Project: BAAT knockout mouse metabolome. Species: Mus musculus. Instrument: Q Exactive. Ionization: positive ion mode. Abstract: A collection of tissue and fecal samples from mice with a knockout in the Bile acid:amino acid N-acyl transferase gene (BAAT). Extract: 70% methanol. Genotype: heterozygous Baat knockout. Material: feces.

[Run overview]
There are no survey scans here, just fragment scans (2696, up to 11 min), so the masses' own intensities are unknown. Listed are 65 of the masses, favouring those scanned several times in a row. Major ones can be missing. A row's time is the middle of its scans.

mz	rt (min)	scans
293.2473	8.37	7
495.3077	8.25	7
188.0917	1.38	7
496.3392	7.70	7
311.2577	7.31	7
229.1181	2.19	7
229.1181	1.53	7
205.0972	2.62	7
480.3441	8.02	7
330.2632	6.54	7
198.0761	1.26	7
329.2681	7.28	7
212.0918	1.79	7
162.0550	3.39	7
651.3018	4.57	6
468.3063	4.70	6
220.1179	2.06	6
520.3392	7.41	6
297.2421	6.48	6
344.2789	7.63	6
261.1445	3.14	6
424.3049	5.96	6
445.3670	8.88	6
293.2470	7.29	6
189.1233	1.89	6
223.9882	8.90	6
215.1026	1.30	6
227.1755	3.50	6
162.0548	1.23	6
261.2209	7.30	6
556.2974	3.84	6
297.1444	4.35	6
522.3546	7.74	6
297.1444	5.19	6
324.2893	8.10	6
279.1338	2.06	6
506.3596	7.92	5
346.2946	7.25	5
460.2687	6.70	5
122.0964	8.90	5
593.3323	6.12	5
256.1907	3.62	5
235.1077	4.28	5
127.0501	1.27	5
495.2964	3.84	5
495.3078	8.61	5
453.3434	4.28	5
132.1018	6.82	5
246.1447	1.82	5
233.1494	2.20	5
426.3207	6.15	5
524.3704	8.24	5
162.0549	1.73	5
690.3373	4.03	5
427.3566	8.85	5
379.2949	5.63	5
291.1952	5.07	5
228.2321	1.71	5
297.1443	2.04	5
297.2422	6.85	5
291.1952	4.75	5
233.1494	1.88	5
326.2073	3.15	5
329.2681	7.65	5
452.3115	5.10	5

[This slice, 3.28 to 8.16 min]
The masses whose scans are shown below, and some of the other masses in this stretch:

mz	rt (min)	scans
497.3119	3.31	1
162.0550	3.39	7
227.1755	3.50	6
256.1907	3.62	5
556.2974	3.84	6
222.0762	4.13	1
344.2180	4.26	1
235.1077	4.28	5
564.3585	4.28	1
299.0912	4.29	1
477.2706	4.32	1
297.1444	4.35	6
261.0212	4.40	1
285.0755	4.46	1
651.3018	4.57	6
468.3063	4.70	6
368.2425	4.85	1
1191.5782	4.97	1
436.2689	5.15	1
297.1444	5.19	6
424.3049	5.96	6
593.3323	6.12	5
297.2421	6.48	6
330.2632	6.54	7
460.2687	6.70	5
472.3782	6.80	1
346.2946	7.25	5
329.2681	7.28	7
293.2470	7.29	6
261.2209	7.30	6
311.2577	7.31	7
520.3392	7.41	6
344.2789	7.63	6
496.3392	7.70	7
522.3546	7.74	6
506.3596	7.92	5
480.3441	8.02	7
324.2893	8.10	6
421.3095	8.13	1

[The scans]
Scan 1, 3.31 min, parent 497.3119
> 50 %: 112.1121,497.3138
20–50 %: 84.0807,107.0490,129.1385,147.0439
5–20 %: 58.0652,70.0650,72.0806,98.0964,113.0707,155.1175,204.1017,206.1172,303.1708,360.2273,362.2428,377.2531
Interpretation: Likely formula C28H40N4O4 ([M+H]+, ion C28H41N4O4+). (p = 0.92).
Peak assignments:
- 58.0652 C3H8N+
- 70.0650 C4H8N+
- 72.0806 C4H10N+
- 84.0807 C5H10N+
- 98.0964 C6H12N+
- 107.0490 C7H7O+
- 112.1121 C7H14N+
- 113.0707 C5H9N2O+
- 129.1385 C7H17N2+
- 147.0439 C9H7O2+
- 155.1175 C8H15N2O+
- 204.1017 C12H14NO2+
- 206.1172 C12H16NO2+
- 303.1708 C17H23N2O3+
- 360.2273 C20H30N3O3+
- 362.2428 C20H32N3O3+
- 377.2531 C20H33N4O3+
- 497.3138 C28H41N4O4+ precursor
Chance of each structure for C28H40N4O4 [M+H]+:
- O=C1CC(c2ccc(O)cc2)NCCCNCCCCN(C(=O)CCc2ccc(O)cc2)CCCN1 (in silico), p=20%
- none of these, p=80%

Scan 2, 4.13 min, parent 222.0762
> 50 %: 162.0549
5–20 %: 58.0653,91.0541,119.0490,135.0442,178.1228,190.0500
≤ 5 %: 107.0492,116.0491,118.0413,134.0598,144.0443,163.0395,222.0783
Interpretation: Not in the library, but it fragments like a known compound (O=C(O)CCN1Cc2ccccc2C1=O) offset by +15.9949 = +O. That gives C11H11NO4 ([M+H]+). The link is tentative.
Peak assignments:
- 91.0541 C7H7+
- 107.0492 C7H7O+
- 116.0491 C8H6N+
- 119.0490 C8H7O+
- 134.0598 C8H8NO+
- 135.0442 C8H7O2+
- 144.0443 C9H6NO+
- 162.0549 C9H8NO2+
- 222.0783 C11H12NO4+ precursor

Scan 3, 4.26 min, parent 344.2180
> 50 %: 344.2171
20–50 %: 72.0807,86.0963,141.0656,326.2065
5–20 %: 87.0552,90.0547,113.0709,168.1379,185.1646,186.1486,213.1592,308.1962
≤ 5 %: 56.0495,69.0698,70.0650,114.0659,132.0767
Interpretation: Likely formula C16H29N3O5 ([M+H]+, ion C16H30N3O5+). (p = 0.72).
Peak assignments:
- 56.0495 C3H6N+
- 69.0698 C5H9+
- 70.0650 C4H8N+
- 72.0807 C4H10N+
- 86.0963 C5H12N+
- 87.0552 C3H7N2O+
- 90.0547 C3H8NO2+
- 113.0709 C5H9N2O+
- 114.0659 C4H8N3O+
- 132.0767 C4H10N3O2+
- 141.0656 C6H9N2O2+
- 168.1379 C10H18NO+
- 185.1646 C10H21N2O+
- 186.1486 C10H20NO2+
- 213.1592 C11H21N2O2+
- 308.1962 C16H26N3O3+
- 326.2065 C16H28N3O4+
- 344.2171 C16H30N3O5+ precursor

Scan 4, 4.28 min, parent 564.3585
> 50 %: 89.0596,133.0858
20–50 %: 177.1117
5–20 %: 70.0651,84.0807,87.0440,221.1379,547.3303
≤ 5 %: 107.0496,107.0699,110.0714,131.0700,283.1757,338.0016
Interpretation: The ion is C24H54NO13+. (p = 1.00). Likely class: Organooxygen compounds.
Peak assignments:
- 87.0440 C4H7O2+
- 89.0596 C4H9O2+
- 107.0496 C7H7O+
- 131.0700 C6H11O3+
- 133.0858 C6H13O3+
- 177.1117 C8H17O4+
- 221.1379 C10H21O5+
- 283.1757 C12H27O7+
- 547.3303 C24H51O13+

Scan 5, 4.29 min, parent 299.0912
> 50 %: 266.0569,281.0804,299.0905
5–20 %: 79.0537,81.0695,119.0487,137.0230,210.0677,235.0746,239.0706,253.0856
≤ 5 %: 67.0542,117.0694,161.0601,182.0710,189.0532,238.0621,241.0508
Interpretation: Likely formula C17H14O5 ([M+H]+, ion C17H15O5+). (p = 0.81).
Peak assignments:
- 67.0542 C5H7+
- 79.0537 C6H7+
- 81.0695 C6H9+
- 117.0694 C9H9+
- 119.0487 C8H7O+
- 137.0230 C7H5O3+
- 161.0601 C10H9O2+
- 235.0746 C16H11O2+
- 239.0706 C15H11O3+
- 253.0856 C16H13O3+
- 266.0569 C16H10O4+•
- 281.0804 C17H13O4+
- 299.0905 C17H15O5+ precursor

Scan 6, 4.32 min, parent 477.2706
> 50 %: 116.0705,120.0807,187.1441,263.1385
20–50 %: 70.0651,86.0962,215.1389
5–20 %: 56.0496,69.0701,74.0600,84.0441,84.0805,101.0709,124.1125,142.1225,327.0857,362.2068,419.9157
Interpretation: Likely formula C24H36N4O6 ([M+H]+, ion C24H37N4O6+). (p = 1.00).
Peak assignments:
- 56.0496 C3H6N+
- 69.0701 C5H9+
- 70.0651 C4H8N+
- 74.0600 C3H8NO+
- 84.0441 C4H6NO+
- 84.0805 C5H10N+
- 86.0962 C5H12N+
- 101.0709 C4H9N2O+
- 116.0705 C5H10NO2+
- 120.0807 C8H10N+
- 124.1125 C8H14N+
- 142.1225 C8H16NO+
- 187.1441 C9H19N2O2+
- 215.1389 C10H19N2O3+
- 263.1385 C14H19N2O3+
- 362.2068 C19H28N3O4+
Chance of each structure for C24H36N4O6 [M+H]+:
- CCC(C)C(NC(=O)C(N)C(C)O)C(=O)NC(Cc1ccccc1)C(=O)N1CCCC1C(=O)O (in silico), p=19%
- CC(C)CC(NC(=O)C(N)C(C)O)C(=O)NC(Cc1ccccc1)C(=O)N1CCCC1C(=O)O (in silico), p=3%
- none of these, p=78%

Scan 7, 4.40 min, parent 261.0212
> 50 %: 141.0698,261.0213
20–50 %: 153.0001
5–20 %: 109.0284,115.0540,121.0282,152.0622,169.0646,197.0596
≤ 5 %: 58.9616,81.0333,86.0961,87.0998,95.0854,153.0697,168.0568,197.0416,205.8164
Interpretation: Likely formula C13H8O4S ([M+H]+, ion C13H9O4S+). (p = 0.82).
Peak assignments:
- 81.0333 C5H5O+
- 109.0284 C6H5O2+
- 115.0540 C9H7+
- 121.0282 C7H5O2+
- 141.0698 C11H9+
- 152.0622 C12H8+•
- 153.0001 C7H5O2S+
- 153.0697 C12H9+
- 169.0646 C12H9O+
- 197.0596 C13H9O2+
- 261.0213 C13H9O4S+ precursor
Chance of each structure for C13H8O4S [M+H]+:
- O=C1Oc2ccccc2S(=O)(=O)c2ccccc21 (in silico), p=7%
- 3-hydroxy-10,10-dioxothioxanthen-9-one, O=C1c2ccccc2S(=O)(=O)c2cc(O)ccc21, p=6%
- O=C1c2ccccc2OS(=O)(=O)c2ccccc21 (in silico), p=5%
- 10,10-dioxophenoxathiine-3-carbaldehyde, O=Cc1ccc2c(c1)Oc1ccccc1S2(=O)=O, p=3%
- none of these, p=79%

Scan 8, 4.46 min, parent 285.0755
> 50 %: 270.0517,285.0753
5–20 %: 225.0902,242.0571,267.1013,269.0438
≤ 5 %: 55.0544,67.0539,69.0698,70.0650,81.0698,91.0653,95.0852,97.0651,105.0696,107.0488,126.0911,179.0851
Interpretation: Likely formula C16H12O5 ([M+H]+, ion C16H13O5+). (p = 0.84).
Peak assignments:
- 55.0544 C4H7+
- 67.0539 C5H7+
- 105.0696 C8H9+
- 107.0488 C7H7O+
- 179.0851 C14H11+
- 242.0571 C14H10O4+•
- 269.0438 C15H9O5+
- 270.0517 C15H10O5+•
- 285.0753 C16H13O5+ precursor
Chance of each structure for C16H12O5 [M+H]+:
- Galangin 3-methyl ether, COc1c(-c2ccccc2)oc2cc(O)cc(O)c2c1=O, p=20%
- Genkwanin, COc1cc(O)c2c(=O)cc(-c3ccc(O)cc3)oc2c1, p=4%
- none of these, p=76%

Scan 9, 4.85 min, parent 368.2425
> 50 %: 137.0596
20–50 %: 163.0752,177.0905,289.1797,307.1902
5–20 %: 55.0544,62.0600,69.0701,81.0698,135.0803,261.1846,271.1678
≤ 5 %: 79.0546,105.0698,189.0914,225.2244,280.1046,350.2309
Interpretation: Best ion formula, uncertain: C20H34NO5+. This ion alone may not settle the call. (p = 0.52).
Peak assignments:
- 55.0544 C4H7+
- 62.0600 C2H8NO+
- 69.0701 C5H9+
- 79.0546 C6H7+
- 81.0698 C6H9+
- 105.0698 C8H9+
- 135.0803 C9H11O+
- 137.0596 C8H9O2+
- 163.0752 C10H11O2+
- 177.0905 C11H13O2+
- 261.1846 C17H25O2+
- 289.1797 C18H25O3+
- 307.1902 C18H27O4+

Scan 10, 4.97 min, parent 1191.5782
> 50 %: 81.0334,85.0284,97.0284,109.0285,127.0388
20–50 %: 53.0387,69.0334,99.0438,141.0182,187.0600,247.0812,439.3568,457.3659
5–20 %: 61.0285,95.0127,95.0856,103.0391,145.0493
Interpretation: Likely formula C57H90O26 ([M+H]+, ion C57H91O26+). (p = 0.91). Likely class: Organooxygen compounds.
Peak assignments:
- 53.0387 C4H5+
- 61.0285 C2H5O2+
- 69.0334 C4H5O+
- 81.0334 C5H5O+
- 85.0284 C4H5O2+
- 95.0127 C5H3O2+
- 95.0856 C7H11+
- 97.0284 C5H5O2+
- 99.0438 C5H7O2+
- 103.0391 C4H7O3+
- 109.0285 C6H5O2+
- 127.0388 C6H7O3+
- 141.0182 C6H5O4+
- 145.0493 C6H9O4+
- 187.0600 C8H11O5+
- 247.0812 C10H15O7+
- 439.3568 C30H47O2+
- 457.3659 C30H49O3+
Chance of each structure for C57H90O26 [M+H]+:
- CC(=O)OCC1OC(OC2C(O)COC(OC3C(O)C(C)(C)CC4C5=CCC6C7(C)CCC(OC8OC(C(=O)O)C(O)C(O)C8OC8OC(CO)C(O)C(O)C8O)C(C)(CO)C7CCC6(C)C5(C)CCC43C)C2O)C(O)C(OC(C)=O)C1O (in silico), p=7%
- CC(=O)OCC1OC(OC2C(O)COC(OC3C(O)C(C)(C)CC4C5=CCC6C7(C)CCC(OC8OC(C(=O)O)C(O)C(O)C8OC8OC(CO)C(O)C(O)C8O)C(C)(CO)C7CCC6(C)C5(C)CCC43C)C2O)C(O)C(O)C1OC(C)=O (in silico), p=6%
- none of these, p=87%

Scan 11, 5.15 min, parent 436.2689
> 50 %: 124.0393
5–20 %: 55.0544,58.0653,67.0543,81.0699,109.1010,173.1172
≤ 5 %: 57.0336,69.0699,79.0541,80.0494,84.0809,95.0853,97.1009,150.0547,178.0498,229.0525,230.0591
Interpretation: The ion is best explained as C24H38NO6+.
Peak assignments:
- 55.0544 C4H7+
- 67.0543 C5H7+
- 79.0541 C6H7+
- 81.0699 C6H9+
- 109.1010 C8H13+
- 173.1172 C9H17O3+

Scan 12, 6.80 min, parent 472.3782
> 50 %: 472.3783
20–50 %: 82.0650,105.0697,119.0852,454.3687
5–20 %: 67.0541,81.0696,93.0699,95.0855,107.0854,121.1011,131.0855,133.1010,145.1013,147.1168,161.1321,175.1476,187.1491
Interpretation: The ion is C30H50NO3+. (p = 0.99).
Peak assignments:
- 67.0541 C5H7+
- 81.0696 C6H9+
- 82.0650 C5H8N+
- 93.0699 C7H9+
- 95.0855 C7H11+
- 105.0697 C8H9+
- 107.0854 C8H11+
- 119.0852 C9H11+
- 121.1011 C9H13+
- 131.0855 C10H11+
- 133.1010 C10H13+
- 145.1013 C11H13+
- 147.1168 C11H15+
- 161.1321 C12H17+
- 175.1476 C13H19+
- 454.3687 C30H48NO2+
- 472.3783 C30H50NO3+ precursor

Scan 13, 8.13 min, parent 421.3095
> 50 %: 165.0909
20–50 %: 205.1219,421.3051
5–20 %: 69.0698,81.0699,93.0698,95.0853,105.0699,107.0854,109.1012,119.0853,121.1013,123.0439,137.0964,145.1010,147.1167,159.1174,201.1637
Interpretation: Best ion formula, uncertain: C29H41O2+. (p = 0.76).
Peak assignments:
- 69.0698 C5H9+
- 81.0699 C6H9+
- 93.0698 C7H9+
- 95.0853 C7H11+
- 105.0699 C8H9+
- 107.0854 C8H11+
- 109.1012 C8H13+
- 119.0853 C9H11+
- 121.1013 C9H13+
- 123.0439 C7H7O2+
- 137.0964 C9H13O+
- 145.1010 C11H13+
- 147.1167 C11H15+
- 159.1174 C12H15+
- 165.0909 C10H13O2+
- 201.1637 C15H21+
- 205.1219 C13H17O2+
- 421.3051 C29H41O2+ precursor

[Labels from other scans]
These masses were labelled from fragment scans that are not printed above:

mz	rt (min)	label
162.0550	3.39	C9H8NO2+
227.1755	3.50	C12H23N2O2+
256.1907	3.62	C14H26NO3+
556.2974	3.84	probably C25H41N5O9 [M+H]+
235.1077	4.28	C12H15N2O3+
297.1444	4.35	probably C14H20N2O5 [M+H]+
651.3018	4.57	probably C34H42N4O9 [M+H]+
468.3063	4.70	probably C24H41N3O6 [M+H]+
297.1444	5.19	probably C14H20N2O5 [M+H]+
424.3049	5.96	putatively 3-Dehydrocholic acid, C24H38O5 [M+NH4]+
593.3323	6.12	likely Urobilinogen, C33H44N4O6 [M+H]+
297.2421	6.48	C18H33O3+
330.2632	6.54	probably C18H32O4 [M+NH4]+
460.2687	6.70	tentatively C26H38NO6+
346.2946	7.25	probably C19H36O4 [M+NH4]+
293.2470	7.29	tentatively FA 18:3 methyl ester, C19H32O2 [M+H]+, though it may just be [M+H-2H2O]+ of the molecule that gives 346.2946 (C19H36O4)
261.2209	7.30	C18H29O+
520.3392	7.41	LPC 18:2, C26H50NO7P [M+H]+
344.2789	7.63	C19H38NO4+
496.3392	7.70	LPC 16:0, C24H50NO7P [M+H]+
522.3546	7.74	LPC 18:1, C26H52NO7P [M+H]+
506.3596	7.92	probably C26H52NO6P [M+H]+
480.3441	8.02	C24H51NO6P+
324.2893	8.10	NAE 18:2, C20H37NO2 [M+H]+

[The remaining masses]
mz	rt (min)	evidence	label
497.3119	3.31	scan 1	probably C28H40N4O4 [M+H]+
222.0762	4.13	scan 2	probably C11H11NO4 [M+H]+
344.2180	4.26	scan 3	probably C16H29N3O5 [M+H]+
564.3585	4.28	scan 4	C24H54NO13+
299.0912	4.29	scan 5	probably C17H14O5 [M+H]+
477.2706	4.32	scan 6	probably C24H36N4O6 [M+H]+
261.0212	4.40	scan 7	probably C13H8O4S [M+H]+
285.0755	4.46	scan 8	probably C16H12O5 [M+H]+
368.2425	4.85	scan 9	tentatively C20H34NO5+
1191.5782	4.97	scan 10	probably C57H90O26 [M+H]+
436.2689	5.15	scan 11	C24H38NO6+
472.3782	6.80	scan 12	C30H50NO3+
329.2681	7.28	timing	probably [M+H]+ of the molecule that gives 346.2946 (C19H36O4)
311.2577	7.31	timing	probably [M+H-H2O]+ of the molecule that gives 346.2946 (C19H36O4)
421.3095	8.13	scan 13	tentatively C29H41O2+

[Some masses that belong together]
- At 7.25 min, 3 masses probably come from one molecule, C19H36O4: 346.2946 [M+NH4]+, 329.2681 [M+H]+ and 311.2577 [M+H-H2O]+.